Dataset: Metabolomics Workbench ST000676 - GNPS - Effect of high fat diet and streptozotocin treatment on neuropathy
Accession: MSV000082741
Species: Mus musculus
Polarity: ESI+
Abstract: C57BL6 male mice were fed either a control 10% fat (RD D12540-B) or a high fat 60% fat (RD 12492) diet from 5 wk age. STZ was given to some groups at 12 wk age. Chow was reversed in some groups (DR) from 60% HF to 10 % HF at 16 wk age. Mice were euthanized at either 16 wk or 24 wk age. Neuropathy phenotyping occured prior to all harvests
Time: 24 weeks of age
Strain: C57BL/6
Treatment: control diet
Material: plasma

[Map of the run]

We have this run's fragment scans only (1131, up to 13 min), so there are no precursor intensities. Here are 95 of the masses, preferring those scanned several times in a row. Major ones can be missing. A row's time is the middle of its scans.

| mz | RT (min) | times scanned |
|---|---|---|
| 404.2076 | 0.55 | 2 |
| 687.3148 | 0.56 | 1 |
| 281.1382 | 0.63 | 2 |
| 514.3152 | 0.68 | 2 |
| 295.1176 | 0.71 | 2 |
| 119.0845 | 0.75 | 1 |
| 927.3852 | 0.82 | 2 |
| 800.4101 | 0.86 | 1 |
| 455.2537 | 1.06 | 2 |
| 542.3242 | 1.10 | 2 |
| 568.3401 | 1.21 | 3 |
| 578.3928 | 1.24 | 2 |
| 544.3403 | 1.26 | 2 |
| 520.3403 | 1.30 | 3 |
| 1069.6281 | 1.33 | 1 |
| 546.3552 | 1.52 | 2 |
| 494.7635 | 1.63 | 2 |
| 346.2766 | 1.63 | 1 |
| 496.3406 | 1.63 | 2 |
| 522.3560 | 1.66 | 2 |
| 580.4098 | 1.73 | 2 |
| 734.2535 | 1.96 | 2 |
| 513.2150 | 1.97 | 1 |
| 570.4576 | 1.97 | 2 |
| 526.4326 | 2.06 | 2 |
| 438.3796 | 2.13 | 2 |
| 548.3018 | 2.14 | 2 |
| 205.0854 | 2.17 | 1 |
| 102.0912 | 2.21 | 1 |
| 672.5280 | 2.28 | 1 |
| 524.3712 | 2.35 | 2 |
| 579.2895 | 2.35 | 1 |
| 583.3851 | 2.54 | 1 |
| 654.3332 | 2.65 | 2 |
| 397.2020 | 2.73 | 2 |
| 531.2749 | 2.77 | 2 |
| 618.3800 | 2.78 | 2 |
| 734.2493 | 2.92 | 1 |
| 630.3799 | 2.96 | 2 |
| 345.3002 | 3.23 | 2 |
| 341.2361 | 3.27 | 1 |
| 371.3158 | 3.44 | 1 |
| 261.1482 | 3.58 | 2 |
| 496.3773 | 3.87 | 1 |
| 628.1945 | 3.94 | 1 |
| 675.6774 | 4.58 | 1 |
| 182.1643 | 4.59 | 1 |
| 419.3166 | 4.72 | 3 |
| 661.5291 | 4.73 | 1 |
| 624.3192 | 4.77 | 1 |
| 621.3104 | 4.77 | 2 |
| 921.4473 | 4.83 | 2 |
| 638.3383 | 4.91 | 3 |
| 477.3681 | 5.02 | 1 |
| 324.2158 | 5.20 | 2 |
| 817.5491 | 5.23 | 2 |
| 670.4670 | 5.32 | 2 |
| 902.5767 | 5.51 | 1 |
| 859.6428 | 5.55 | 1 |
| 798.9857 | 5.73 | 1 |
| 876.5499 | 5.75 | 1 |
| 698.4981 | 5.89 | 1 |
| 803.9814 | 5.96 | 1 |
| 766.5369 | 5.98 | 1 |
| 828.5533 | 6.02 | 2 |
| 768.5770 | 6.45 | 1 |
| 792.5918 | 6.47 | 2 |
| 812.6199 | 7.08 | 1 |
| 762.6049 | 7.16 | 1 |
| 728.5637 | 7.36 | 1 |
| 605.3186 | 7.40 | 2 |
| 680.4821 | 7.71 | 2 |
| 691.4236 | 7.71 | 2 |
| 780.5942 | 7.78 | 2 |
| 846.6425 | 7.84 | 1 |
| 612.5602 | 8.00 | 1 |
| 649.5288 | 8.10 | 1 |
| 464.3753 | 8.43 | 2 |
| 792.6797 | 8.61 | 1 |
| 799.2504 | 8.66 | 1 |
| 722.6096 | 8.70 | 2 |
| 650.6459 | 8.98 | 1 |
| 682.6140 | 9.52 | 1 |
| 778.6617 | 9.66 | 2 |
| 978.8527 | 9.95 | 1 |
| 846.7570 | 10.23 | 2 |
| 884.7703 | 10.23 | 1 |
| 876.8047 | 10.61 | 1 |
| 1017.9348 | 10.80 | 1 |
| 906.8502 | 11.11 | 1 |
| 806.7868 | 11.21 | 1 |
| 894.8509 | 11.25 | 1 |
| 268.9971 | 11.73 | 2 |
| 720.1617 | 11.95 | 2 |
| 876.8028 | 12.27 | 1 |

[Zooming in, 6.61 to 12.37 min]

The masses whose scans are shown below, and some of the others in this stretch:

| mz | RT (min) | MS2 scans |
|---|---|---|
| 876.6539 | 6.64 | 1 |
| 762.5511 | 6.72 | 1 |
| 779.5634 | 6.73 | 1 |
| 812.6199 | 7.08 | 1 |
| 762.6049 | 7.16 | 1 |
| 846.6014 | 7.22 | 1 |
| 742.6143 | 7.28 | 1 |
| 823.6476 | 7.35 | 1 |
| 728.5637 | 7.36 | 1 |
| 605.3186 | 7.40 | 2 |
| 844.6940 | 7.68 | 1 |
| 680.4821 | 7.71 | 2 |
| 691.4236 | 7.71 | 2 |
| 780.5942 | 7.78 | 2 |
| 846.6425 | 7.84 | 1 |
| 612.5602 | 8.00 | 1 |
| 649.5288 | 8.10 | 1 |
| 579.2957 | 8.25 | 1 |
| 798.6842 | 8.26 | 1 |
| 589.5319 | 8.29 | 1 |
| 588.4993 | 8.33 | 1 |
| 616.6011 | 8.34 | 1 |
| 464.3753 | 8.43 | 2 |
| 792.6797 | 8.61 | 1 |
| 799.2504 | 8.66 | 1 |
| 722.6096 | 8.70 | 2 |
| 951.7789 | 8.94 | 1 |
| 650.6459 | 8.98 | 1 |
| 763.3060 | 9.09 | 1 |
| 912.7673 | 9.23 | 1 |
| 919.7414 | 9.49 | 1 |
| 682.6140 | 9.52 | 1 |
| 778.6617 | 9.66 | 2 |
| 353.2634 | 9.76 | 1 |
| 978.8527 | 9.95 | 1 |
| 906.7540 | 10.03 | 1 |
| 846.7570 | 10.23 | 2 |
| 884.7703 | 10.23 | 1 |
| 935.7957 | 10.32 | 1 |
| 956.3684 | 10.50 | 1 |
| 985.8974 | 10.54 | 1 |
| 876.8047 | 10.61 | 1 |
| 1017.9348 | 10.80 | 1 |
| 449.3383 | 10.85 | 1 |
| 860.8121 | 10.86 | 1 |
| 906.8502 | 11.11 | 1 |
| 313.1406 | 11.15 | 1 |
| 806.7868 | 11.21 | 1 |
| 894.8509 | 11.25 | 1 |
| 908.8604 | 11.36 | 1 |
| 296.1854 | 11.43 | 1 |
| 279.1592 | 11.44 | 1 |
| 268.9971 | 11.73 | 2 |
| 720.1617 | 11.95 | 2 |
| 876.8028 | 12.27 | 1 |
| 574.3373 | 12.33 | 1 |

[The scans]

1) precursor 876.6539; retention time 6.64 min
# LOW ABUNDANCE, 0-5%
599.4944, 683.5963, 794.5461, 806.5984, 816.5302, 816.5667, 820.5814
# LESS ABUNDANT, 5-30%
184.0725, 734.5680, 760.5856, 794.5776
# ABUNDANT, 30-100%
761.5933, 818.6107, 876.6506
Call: Tentative composition C49H92NNaO8P+.

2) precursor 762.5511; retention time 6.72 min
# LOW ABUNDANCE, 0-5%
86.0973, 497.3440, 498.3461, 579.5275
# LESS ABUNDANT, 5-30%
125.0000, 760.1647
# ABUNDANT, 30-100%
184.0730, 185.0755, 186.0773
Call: Tentative composition C44H77NO7P+.

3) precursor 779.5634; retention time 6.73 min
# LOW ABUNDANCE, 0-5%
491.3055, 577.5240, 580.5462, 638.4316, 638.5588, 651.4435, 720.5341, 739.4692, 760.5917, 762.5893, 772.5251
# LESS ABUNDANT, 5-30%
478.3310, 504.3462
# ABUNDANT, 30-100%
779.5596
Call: Tentative composition C43H81NaO8P+. This ion alone may not settle the call.

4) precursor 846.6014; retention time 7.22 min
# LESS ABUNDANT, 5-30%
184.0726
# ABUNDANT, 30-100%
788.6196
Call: Tentative composition C49H85NO8P+.

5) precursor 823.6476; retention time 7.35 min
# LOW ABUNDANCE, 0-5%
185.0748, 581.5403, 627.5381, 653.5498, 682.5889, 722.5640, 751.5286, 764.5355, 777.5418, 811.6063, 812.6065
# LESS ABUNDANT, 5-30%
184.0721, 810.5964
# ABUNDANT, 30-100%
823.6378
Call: Tentative composition C48H89NO7P+. What was isolated is the M+1 isotope of that ion.

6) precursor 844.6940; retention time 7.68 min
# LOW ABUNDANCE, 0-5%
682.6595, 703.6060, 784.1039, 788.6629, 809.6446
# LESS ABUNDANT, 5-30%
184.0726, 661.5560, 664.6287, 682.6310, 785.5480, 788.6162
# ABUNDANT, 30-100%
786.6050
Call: Tentative composition C48H94NO10+. A better scan would help confirm this. Confidence 0.87.
Peak formulas, by exact mass:
786.6050 C44H84NO10+
682.6310 C42H84NO5+
661.5560 C38H77O8+

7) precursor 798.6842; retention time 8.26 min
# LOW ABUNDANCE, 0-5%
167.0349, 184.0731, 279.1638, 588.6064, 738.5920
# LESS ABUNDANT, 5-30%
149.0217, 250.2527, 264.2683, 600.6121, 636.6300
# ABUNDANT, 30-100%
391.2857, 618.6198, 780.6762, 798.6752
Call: The ion is C47H92NO8+.

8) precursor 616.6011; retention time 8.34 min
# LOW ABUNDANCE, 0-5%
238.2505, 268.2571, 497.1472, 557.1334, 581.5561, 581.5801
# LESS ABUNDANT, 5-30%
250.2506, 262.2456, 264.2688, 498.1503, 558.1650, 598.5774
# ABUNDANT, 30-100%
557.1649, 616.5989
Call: Tentative composition C41H78NO2+. A better scan would help confirm this.

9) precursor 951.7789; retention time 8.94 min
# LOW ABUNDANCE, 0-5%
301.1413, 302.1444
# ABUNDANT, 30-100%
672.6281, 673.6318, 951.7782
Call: Tentative composition C57H108O8P+. This ion alone may not settle the call.

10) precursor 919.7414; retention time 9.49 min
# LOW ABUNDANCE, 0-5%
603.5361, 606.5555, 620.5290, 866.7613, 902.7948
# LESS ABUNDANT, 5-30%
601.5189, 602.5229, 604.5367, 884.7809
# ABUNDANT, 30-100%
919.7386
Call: The ion is C57H100NaO7+. Confidence 0.97. Class: Glycerolipids. This ion alone may not settle the call.
Peak formulas, by exact mass:
919.7386 C57H100NaO7+ precursor
603.5361 C39H71O4+

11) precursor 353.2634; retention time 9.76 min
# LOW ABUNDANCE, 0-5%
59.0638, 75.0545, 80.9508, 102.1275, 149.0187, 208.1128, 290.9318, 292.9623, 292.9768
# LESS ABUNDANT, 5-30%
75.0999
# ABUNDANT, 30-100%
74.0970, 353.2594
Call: Fragments with one fitting formula: 74.0970 C4H12N+. Candidate ion formulas, none certain: C20H37N2OS+ 0.17.

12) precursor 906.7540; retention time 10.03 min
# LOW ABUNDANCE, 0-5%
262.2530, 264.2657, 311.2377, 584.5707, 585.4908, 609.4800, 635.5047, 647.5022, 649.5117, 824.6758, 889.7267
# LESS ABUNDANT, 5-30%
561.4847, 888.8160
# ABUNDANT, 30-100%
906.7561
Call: [M+NH4]+ of TG 55:8, C58H96O6 (rule-based lipid annotation).
Peak formulas, by exact mass:
906.7561 C58H100NO6+ precursor
889.7267 C58H97O6+
824.6758 C52H90NO6+
647.5022 C43H67O4+
635.5047 C42H67O4+
561.4847 C36H65O4+
311.2377 C22H31O+
262.2530 C18H32N+

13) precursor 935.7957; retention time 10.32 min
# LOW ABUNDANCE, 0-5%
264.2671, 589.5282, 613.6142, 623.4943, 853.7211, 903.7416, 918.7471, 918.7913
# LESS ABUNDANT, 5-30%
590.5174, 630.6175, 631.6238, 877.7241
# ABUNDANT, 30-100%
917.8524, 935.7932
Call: Tentative composition C56H108N2O6P+. Confidence 0.59.
Peak formulas, by exact mass:
935.7932 C56H108N2O6P+ precursor
903.7416 C55H102NO6P+•
877.7241 C53H100NO6P+•
853.7211 C55H98O4P+
630.6175 C42H80NO2+
264.2671 C18H34N+

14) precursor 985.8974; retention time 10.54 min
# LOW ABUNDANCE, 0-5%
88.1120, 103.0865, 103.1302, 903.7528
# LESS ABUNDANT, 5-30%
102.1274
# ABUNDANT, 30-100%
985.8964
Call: Tentative composition C63H118NO6+. What was isolated is the M+1 isotope of that ion. Confidence 0.78.

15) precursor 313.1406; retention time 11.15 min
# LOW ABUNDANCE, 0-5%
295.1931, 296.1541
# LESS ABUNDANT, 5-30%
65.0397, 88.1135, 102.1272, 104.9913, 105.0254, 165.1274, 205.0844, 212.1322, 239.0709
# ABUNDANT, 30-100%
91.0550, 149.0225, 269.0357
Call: Fragments with one fitting formula: 102.1272 C6H16N+, 91.0550 C7H7+.

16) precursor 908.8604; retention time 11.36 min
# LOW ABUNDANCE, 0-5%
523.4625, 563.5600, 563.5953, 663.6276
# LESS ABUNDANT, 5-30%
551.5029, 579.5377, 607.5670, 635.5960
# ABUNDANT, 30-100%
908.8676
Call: Tentative composition C57H114NO6+.
Peak formulas, by exact mass:
908.8676 C57H114NO6+ precursor
663.6276 C43H83O4+
635.5960 C41H79O4+
607.5670 C39H75O4+
551.5029 C35H67O4+

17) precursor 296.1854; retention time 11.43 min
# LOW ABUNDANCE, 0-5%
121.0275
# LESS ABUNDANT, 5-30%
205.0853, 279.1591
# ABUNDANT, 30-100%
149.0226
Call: [M+NH4]+ of C16H22O4; probably Dibutyl phthalate, CCCCOC(=O)c1ccccc1C(=O)OCCCC or a near isomer. Confidence 0.90. Class: Benzene and substituted derivatives.
Peak formulas, by exact mass:
279.1591 C16H23O4+
149.0226 C8H5O3+
Ranked candidates for C16H22O4 [M+NH4]+:
Dibutyl phthalate, CCCCOC(=O)c1ccccc1C(=O)OCCCC (45%)
Diisobutyl phthalate, CC(C)COC(=O)c1ccccc1C(=O)OCC(C)C (3%)
none of these (52%)

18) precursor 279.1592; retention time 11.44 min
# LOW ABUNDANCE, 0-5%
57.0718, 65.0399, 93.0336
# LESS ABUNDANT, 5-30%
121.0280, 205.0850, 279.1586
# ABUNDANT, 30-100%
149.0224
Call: Appears at about the same time as scan 17, and the two masses fit one molecule, C16H22O4, as [M+NH4]+ there and [M+H]+ here. [M+H]+ of C16H22O4; a weak lead is Dibutyl phthalate, CCCCOC(=O)c1ccccc1C(=O)OCCCC or something close to it. Confidence 0.53. Class: Benzene and substituted derivatives.
Peak formulas, by exact mass:
279.1586 C16H23O4+ precursor
205.0850 C12H13O3+
149.0224 C8H5O3+
121.0280 C7H5O2+

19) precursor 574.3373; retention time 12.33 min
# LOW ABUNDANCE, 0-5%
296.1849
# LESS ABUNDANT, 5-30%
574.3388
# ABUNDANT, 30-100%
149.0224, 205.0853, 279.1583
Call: Tentative composition C32H48NO8+. This ion alone may not settle the call. Confidence 0.55.
Peak formulas, by exact mass:
574.3388 C32H48NO8+ precursor
296.1849 C16H26NO4+
279.1583 C16H23O4+
205.0853 C12H13O3+
149.0224 C8H5O3+

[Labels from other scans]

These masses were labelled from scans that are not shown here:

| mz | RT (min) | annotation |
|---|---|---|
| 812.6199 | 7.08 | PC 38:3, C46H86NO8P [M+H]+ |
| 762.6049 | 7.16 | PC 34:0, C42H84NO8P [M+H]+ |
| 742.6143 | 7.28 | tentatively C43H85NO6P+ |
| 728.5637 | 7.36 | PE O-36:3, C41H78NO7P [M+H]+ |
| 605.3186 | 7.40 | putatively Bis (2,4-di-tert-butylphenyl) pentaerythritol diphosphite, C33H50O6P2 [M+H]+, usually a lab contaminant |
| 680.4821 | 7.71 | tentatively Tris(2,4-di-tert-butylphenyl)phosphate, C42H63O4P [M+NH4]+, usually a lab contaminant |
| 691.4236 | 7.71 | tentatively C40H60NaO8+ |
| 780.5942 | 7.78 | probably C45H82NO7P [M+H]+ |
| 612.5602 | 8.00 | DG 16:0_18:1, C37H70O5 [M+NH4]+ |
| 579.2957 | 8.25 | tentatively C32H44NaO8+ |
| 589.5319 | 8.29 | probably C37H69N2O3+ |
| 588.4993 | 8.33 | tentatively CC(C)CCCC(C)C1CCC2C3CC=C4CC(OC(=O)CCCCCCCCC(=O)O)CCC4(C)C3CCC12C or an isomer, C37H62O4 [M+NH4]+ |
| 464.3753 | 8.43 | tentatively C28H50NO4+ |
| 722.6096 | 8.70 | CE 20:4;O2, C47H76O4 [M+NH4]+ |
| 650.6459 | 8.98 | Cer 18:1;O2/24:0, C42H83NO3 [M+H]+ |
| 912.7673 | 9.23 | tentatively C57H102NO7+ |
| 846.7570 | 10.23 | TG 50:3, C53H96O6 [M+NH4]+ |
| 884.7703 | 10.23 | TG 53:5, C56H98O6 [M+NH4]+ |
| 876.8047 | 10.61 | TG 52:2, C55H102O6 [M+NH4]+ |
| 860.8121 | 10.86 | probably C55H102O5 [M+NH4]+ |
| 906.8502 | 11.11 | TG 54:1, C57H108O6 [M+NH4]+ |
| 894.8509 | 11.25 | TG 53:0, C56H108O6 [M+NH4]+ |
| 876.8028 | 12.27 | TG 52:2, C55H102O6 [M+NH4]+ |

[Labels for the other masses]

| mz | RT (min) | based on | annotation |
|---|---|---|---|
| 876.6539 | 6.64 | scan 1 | tentatively C49H92NNaO8P+ |
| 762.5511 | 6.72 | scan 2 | tentatively C44H77NO7P+ |
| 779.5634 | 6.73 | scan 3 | tentatively C43H81NaO8P+ |
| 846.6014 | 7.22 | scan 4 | tentatively C49H85NO8P+ |
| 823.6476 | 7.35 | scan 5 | perhaps an isotope peak of C48H89NO7P+ |
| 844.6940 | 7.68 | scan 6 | tentatively C48H94NO10+ |
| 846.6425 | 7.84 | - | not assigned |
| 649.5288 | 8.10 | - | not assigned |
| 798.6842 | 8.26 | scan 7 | probably C47H92NO8+ |
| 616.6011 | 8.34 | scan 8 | tentatively C41H78NO2+ |
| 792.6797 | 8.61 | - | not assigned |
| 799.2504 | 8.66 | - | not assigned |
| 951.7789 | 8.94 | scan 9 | tentatively C57H108O8P+ |
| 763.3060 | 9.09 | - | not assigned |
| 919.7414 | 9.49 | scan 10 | probably C57H100NaO7+ |
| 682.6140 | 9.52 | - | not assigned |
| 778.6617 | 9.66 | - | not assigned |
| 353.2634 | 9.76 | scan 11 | not assigned |
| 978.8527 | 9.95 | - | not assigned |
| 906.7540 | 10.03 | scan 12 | TG 55:8, C58H96O6 [M+NH4]+ |
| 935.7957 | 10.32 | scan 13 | tentatively C56H108N2O6P+ |
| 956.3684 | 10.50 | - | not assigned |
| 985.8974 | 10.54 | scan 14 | perhaps an isotope peak of C63H118NO6+ |
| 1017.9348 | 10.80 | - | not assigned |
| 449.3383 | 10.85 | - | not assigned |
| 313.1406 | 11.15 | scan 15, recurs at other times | not assigned (perhaps background, or a peak's tail) |
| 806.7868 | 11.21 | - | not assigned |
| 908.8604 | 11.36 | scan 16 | tentatively C57H114NO6+ |
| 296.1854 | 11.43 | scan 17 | likely Dibutyl phthalate or an isomer, C16H22O4 [M+NH4]+, usually a lab contaminant |
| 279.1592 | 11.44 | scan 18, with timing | probably [M+H]+ of the molecule that gives 296.1854 (likely Dibutyl phthalate or an isomer), usually a lab contaminant |
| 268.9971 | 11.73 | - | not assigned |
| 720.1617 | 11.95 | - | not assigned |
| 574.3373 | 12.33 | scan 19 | tentatively C32H48NO8+ |

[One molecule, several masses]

- At 11.43 min, 2 masses probably come from one molecule, likely Dibutyl phthalate or an isomer (C16H22O4), usually a lab contaminant: 296.1854 [M+NH4]+ and 279.1592 [M+H]+.